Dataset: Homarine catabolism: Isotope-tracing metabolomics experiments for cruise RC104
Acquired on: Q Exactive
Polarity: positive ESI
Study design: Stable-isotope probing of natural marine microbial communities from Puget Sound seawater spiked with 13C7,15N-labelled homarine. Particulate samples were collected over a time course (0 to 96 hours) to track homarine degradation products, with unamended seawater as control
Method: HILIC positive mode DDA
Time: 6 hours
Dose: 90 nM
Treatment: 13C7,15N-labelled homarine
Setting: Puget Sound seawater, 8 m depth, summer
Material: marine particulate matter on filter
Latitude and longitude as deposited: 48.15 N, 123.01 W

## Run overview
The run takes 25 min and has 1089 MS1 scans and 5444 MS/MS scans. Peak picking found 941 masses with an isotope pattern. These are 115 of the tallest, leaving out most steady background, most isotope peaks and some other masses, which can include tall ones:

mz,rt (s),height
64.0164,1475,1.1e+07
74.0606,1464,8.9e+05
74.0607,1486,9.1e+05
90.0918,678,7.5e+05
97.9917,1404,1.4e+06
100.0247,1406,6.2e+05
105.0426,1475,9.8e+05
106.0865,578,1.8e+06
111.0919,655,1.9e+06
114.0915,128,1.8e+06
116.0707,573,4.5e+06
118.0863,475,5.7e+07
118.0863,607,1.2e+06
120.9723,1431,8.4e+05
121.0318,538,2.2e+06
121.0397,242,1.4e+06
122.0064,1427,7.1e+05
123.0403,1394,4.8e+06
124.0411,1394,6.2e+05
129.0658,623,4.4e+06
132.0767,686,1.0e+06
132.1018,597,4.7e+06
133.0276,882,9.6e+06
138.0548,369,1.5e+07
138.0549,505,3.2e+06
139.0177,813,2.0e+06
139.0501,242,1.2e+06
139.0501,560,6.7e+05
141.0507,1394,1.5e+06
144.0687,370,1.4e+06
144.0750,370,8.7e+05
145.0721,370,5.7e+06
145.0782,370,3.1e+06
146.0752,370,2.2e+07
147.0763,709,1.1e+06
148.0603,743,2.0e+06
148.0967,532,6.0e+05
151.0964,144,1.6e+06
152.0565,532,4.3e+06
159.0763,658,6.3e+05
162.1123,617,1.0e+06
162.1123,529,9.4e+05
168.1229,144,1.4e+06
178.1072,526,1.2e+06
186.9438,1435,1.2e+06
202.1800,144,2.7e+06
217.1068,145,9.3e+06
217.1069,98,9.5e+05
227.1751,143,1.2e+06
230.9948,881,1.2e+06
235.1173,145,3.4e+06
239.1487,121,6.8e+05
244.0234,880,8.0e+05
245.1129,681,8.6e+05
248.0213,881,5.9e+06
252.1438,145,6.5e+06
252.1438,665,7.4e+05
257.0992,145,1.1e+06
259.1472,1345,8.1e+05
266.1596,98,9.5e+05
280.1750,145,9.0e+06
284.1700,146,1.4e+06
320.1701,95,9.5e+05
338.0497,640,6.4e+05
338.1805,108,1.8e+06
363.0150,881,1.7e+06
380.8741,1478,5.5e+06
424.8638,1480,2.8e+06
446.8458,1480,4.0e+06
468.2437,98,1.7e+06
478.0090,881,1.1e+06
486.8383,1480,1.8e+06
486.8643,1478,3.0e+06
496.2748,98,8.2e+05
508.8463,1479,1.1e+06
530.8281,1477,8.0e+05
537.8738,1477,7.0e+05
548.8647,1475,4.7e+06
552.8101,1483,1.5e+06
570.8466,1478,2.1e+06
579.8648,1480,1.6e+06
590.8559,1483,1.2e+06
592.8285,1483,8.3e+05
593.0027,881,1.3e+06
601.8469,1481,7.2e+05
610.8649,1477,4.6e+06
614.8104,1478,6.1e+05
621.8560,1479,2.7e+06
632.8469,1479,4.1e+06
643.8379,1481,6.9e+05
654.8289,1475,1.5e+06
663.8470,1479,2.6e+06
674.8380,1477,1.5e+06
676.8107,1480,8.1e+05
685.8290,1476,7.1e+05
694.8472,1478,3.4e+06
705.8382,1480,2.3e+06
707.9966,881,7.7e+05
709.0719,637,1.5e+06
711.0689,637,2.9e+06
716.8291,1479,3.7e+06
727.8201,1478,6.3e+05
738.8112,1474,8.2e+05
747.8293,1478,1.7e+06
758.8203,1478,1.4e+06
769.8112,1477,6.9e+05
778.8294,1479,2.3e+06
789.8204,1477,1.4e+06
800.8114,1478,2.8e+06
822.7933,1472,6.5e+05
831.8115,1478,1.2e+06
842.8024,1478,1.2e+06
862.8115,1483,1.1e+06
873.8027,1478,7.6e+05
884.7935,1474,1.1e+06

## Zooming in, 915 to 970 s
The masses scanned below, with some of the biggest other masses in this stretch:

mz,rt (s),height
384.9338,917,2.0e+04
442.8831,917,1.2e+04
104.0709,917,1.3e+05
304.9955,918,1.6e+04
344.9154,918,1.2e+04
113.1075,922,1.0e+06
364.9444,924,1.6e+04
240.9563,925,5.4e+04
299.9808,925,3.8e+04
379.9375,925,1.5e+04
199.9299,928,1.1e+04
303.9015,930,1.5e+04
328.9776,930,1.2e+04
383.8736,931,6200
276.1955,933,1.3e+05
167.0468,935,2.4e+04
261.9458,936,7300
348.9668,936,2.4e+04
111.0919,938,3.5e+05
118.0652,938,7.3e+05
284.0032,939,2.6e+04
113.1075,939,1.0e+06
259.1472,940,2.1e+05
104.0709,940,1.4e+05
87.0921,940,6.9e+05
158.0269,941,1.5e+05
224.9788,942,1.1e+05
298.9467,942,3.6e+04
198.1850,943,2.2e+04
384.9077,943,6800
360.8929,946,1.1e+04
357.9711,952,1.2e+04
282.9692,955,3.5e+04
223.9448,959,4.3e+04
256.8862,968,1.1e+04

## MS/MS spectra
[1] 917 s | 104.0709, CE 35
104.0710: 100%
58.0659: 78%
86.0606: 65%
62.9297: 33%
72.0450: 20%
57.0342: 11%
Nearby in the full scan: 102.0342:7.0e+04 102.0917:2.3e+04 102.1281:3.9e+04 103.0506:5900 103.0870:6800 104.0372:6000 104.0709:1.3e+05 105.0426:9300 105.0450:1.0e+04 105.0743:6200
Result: Ion C4H10NO2+, likely [M+H]+ of C4H9NO2; structure open. Confidence 0.98.
Fragment ions:
57.0342: C3H5O+ (CH5NO lost)
58.0659: C3H8N+ (CH2O2 lost)
72.0450: C3H6NO+ (CH4O lost)
86.0606: C4H8NO+ (H2O lost)
104.0710: precursor
Candidates for C4H9NO2 [M+H]+, with the chance of each:
3-aminoisobutanoic acid, CC(CN)C(=O)O 0.46
something else 0.54

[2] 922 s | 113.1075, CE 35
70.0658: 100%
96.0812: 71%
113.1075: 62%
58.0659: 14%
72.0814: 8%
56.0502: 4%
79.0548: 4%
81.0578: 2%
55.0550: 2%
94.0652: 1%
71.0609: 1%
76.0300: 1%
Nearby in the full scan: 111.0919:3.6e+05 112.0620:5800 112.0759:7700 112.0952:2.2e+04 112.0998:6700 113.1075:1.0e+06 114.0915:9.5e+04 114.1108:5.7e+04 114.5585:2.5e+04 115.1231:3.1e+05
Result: Ion C6H13N2+, likely [M+H]+ of C6H12N2; structure open. Confidence 0.96.
Fragment ions:
58.0659: C3H8N+ (C3H5N lost)
70.0658: C4H8N+ (C2H5N lost)
72.0814: C4H10N+ (C2H3N lost)
96.0812: C6H10N+ (NH3 lost)
113.1075: precursor

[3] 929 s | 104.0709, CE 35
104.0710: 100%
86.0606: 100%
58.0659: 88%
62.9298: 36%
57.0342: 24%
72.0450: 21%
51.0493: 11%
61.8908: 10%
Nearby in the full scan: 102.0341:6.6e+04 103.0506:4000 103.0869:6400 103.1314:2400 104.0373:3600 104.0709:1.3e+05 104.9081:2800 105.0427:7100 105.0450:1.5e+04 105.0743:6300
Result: Ion C4H10NO2+, likely [M+H]+ of C4H9NO2; structure open. Confidence 0.97.
Fragment ions:
57.0342: C3H5O+ (CH5NO lost)
58.0659: C3H8N+ (CH2O2 lost)
72.0450: C3H6NO+ (CH4O lost)
86.0606: C4H8NO+ (H2O lost)
104.0710: precursor
Candidates for C4H9NO2 [M+H]+, with the chance of each:
3-aminoisobutanoic acid, CC(CN)C(=O)O 0.46
something else 0.54

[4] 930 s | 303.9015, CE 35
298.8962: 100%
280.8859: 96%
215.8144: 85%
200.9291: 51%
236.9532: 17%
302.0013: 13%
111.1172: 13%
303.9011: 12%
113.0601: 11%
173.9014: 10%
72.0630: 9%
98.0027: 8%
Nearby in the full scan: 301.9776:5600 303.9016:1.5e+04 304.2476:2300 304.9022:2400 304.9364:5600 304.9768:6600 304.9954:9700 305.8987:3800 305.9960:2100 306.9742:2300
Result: Likely inorganic or metal-containing ion. Confidence 0.65.

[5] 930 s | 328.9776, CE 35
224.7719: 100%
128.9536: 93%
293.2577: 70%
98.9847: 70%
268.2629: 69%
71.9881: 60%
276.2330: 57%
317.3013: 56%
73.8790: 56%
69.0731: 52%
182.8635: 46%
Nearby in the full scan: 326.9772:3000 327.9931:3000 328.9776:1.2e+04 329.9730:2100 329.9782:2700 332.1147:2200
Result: Likely inorganic or metal-containing ion. This scan alone may not settle the call. Confidence 0.78.

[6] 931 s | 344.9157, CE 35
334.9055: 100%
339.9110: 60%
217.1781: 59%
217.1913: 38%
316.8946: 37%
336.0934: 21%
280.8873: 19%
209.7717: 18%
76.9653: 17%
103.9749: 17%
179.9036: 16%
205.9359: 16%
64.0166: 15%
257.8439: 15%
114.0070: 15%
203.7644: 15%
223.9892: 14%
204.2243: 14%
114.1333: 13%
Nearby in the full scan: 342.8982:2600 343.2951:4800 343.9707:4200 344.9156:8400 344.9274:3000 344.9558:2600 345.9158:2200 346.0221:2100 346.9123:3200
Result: Likely inorganic or metal-containing ion. Confidence 0.65.

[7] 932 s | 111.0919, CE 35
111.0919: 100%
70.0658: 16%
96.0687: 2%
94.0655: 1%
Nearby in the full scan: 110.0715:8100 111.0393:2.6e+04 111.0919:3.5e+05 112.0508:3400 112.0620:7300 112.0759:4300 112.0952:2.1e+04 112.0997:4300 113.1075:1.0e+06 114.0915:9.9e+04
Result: The ion is C6H11N2+. Confidence 0.99.
Fragment ions:
70.0658: C4H8N+ (C2H3N lost)
94.0655: C6H8N+ (NH3 lost)
111.0919: precursor

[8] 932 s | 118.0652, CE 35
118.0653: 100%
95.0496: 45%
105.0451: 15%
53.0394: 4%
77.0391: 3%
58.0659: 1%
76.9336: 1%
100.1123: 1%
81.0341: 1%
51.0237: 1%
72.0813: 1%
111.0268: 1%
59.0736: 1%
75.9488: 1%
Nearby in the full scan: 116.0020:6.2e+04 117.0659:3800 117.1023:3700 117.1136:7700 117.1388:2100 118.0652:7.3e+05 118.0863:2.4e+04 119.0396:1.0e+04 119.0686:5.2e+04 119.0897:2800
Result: Ion formula probably C8H8N+.

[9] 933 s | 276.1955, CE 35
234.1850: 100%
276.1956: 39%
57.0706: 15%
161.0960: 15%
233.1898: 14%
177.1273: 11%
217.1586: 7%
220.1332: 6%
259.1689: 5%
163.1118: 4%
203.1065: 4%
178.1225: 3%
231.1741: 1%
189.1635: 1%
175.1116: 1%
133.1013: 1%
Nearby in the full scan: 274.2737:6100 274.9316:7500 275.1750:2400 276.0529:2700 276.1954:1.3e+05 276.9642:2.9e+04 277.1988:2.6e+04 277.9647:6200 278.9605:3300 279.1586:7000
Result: The ion is C17H26NO2+. Confidence 0.93.
Fragment ions:
57.0706: C4H9+
161.0960: C11H13O+
177.1273: C12H17O+ (C5H9NO lost)
217.1586: C15H21O+ (C2H5NO lost)
220.1332: C13H18NO2+ (C4H8 lost)
233.1898: C16H25O+ (HNCO lost)
234.1850: C15H24NO+ (C2H2O lost)
259.1689: C17H23O2+ (NH3 lost)
276.1956: precursor
Candidates for C17H25NO2 [M+H]+, with the chance of each:
CC(C)(C)c1cc(C2CC(=O)N2)cc(C(C)(C)C)c1O (in silico) 0.10
3-(3,5-ditert-butyl-2-hydroxyphenyl)prop-2-enamide, CC(C)(C)c1cc(C=CC(N)=O)c(O)c(C(C)(C)C)c1 0.03
something else 0.87

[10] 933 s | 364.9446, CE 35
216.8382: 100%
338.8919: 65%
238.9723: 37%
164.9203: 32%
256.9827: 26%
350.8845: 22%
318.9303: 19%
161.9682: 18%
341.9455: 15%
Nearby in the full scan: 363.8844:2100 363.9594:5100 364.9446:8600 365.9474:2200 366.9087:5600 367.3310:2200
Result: Likely inorganic or metal-containing ion. Confidence 0.65.

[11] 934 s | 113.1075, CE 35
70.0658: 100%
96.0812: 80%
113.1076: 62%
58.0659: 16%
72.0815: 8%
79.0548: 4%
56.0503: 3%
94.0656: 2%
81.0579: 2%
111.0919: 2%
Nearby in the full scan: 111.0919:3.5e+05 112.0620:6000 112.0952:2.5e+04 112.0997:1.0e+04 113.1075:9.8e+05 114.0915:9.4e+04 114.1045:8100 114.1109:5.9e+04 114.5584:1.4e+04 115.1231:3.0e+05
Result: Ion C6H13N2+, likely [M+H]+ of C6H12N2; structure open. Confidence 0.96.
Fragment ions:
58.0659: C3H8N+ (C3H5N lost)
70.0658: C4H8N+ (C2H5N lost)
72.0815: C4H10N+ (C2H3N lost)
96.0812: C6H10N+ (NH3 lost)
113.1076: precursor

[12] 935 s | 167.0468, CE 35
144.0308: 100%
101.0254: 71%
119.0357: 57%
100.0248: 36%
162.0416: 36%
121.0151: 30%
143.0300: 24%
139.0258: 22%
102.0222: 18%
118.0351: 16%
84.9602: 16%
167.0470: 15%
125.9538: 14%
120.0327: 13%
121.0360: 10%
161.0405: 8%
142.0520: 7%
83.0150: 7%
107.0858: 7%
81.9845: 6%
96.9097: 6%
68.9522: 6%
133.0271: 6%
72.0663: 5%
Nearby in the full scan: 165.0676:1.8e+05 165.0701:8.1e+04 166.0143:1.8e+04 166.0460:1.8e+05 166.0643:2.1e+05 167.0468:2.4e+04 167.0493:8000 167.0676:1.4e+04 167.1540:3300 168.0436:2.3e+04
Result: No formula scored well. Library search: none. The spectrum may be mixed.

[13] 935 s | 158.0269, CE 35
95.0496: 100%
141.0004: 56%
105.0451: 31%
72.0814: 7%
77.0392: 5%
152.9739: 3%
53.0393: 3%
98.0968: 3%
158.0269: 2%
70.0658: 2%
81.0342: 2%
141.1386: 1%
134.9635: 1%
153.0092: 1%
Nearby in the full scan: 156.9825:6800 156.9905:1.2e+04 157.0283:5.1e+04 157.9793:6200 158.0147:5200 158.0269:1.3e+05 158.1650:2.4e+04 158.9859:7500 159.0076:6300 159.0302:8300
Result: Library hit: Benzenesulfonamide; C6H7NO2S; [M+H]+; N=S(=O)(O)c1ccccc1.
Fragment ions:
53.0393: C4H5+
77.0392: C6H5+ phenyl
81.0342: C5H5O+ (CH3NOS lost)
95.0496: C6H7O+ (HNOS lost)
141.0004: C6H5O2S+ (NH3 lost)
158.0269: precursor

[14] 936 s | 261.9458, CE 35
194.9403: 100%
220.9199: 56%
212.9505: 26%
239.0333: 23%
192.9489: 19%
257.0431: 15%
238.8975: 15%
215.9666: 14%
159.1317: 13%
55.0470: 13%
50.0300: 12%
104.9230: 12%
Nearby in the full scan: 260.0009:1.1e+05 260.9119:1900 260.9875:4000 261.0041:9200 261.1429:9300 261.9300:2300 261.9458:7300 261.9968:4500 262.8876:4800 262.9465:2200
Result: Likely inorganic or metal-containing ion. Confidence 0.80.

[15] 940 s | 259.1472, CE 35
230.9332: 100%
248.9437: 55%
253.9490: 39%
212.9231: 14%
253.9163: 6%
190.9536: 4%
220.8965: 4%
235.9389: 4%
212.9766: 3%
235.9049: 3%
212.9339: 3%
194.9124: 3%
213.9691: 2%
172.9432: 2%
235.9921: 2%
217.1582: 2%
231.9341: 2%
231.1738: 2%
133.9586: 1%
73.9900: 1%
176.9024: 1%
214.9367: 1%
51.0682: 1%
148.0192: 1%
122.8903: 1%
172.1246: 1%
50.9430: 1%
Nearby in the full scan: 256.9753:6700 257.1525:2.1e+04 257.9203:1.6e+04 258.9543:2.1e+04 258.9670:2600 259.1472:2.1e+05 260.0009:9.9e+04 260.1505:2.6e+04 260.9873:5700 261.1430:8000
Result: Likely inorganic or metal-containing ion. Confidence 0.80.

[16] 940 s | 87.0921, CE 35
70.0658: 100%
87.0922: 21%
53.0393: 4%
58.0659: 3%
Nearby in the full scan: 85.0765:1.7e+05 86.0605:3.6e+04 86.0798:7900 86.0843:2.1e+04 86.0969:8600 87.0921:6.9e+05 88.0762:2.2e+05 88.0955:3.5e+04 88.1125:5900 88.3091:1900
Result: Ion C4H11N2+, likely [M+H]+ of C4H10N2; structure open. Confidence 0.87.
Fragment ions:
70.0658: C4H8N+ (NH3 lost)
87.0922: precursor

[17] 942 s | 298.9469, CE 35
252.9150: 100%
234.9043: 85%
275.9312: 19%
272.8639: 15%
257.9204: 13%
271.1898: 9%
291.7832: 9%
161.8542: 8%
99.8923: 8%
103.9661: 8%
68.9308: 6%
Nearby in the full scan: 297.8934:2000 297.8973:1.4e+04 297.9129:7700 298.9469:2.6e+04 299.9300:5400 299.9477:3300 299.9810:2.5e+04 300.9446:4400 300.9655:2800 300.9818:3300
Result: Likely inorganic or metal-containing ion. Confidence 0.80.

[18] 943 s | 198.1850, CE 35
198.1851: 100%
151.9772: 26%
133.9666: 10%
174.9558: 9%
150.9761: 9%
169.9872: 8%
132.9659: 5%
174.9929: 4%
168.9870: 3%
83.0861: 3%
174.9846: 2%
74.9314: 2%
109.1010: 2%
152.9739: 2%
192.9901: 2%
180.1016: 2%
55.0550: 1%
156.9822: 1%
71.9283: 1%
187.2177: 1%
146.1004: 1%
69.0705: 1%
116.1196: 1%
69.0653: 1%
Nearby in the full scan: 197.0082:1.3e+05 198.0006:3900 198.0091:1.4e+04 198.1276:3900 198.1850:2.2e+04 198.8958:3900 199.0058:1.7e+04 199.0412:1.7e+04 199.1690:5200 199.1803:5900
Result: Likely inorganic or metal-containing ion. Confidence 0.80. The spectrum may be mixed.

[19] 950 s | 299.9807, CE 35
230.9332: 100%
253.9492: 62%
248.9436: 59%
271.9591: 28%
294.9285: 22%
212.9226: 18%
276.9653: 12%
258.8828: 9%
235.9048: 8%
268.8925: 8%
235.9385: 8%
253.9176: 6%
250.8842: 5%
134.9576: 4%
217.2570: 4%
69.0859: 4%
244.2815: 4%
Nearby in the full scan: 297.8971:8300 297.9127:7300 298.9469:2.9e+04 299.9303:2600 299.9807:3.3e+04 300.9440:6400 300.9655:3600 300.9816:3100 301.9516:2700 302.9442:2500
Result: Likely inorganic or metal-containing ion. Confidence 0.80.

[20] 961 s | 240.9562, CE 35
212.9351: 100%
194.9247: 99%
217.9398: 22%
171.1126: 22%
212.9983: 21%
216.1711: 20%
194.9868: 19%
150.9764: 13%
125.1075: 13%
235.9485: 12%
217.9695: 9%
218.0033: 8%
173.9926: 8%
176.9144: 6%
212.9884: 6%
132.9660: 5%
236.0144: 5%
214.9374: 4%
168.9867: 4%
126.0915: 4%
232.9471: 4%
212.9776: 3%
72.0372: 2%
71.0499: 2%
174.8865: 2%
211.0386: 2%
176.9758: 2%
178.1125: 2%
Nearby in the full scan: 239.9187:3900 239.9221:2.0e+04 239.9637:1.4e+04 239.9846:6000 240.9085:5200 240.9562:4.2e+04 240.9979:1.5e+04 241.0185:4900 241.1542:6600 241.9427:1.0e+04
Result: Likely inorganic or metal-containing ion. Confidence 0.80.

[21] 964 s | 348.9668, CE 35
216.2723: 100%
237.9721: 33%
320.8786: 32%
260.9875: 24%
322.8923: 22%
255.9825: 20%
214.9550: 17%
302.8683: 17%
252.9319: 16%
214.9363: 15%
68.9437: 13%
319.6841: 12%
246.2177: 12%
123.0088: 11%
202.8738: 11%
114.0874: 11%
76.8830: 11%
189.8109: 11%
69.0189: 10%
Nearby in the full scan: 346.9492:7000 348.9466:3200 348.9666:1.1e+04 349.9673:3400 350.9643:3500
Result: Likely inorganic or metal-containing ion. Confidence 0.65.

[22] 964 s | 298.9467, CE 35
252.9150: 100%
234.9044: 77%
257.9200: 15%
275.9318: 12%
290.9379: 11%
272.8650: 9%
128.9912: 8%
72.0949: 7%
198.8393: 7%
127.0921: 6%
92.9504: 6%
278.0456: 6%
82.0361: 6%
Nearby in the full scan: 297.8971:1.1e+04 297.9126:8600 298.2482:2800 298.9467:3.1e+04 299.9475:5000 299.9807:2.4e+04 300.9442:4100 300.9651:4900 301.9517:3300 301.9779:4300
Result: Likely inorganic or metal-containing ion. Confidence 0.80.

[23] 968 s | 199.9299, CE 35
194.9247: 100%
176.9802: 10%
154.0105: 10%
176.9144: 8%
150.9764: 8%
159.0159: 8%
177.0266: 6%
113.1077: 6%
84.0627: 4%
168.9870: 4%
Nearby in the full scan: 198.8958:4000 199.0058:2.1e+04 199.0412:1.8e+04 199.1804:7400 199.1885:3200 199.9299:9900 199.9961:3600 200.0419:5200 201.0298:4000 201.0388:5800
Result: Likely inorganic or metal-containing ion. Confidence 0.80.

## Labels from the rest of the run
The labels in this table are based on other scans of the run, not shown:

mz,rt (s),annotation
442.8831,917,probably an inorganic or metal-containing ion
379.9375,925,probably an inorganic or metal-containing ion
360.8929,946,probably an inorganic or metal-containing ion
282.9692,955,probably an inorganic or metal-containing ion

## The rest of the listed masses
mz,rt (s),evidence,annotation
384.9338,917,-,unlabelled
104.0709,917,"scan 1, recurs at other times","probably C4H9NO2 [M+H]+ (perhaps background, or a peak's tail)"
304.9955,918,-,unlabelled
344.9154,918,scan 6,probably an inorganic or metal-containing ion
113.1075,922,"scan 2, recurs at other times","probably C6H12N2 [M+H]+ (perhaps background, or a peak's tail)"
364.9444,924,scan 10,probably an inorganic or metal-containing ion
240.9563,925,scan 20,probably an inorganic or metal-containing ion
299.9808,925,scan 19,probably an inorganic or metal-containing ion
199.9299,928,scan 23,probably an inorganic or metal-containing ion
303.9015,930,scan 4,probably an inorganic or metal-containing ion
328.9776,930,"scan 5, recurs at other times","probably an inorganic or metal-containing ion (perhaps background, or a peak's tail)"
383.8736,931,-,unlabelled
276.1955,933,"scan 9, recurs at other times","C17H26NO2+ (perhaps background, or a peak's tail)"
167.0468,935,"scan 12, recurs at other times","unlabelled (perhaps background, or a peak's tail)"
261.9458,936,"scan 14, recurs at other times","probably an inorganic or metal-containing ion (perhaps background, or a peak's tail)"
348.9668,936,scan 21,probably an inorganic or metal-containing ion
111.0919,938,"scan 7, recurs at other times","C6H11N2+ (perhaps background, or a peak's tail)"
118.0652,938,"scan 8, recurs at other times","tentatively C8H8N+ (perhaps background, or a peak's tail)"
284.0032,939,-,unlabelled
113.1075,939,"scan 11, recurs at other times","probably C6H12N2 [M+H]+ (perhaps background, or a peak's tail)"
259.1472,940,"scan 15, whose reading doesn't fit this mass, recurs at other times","unlabelled (perhaps background, or a peak's tail)"
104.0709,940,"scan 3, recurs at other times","probably C4H9NO2 [M+H]+ (perhaps background, or a peak's tail)"
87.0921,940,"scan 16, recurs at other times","probably C4H10N2 [M+H]+ (perhaps background, or a peak's tail)"
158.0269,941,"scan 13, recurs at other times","putatively Benzenesulfonamide, C6H7NO2S [M+H]+ (perhaps background, or a peak's tail)"
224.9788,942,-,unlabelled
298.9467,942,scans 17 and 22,probably an inorganic or metal-containing ion
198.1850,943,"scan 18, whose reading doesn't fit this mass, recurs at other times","unlabelled (perhaps background, or a peak's tail)"
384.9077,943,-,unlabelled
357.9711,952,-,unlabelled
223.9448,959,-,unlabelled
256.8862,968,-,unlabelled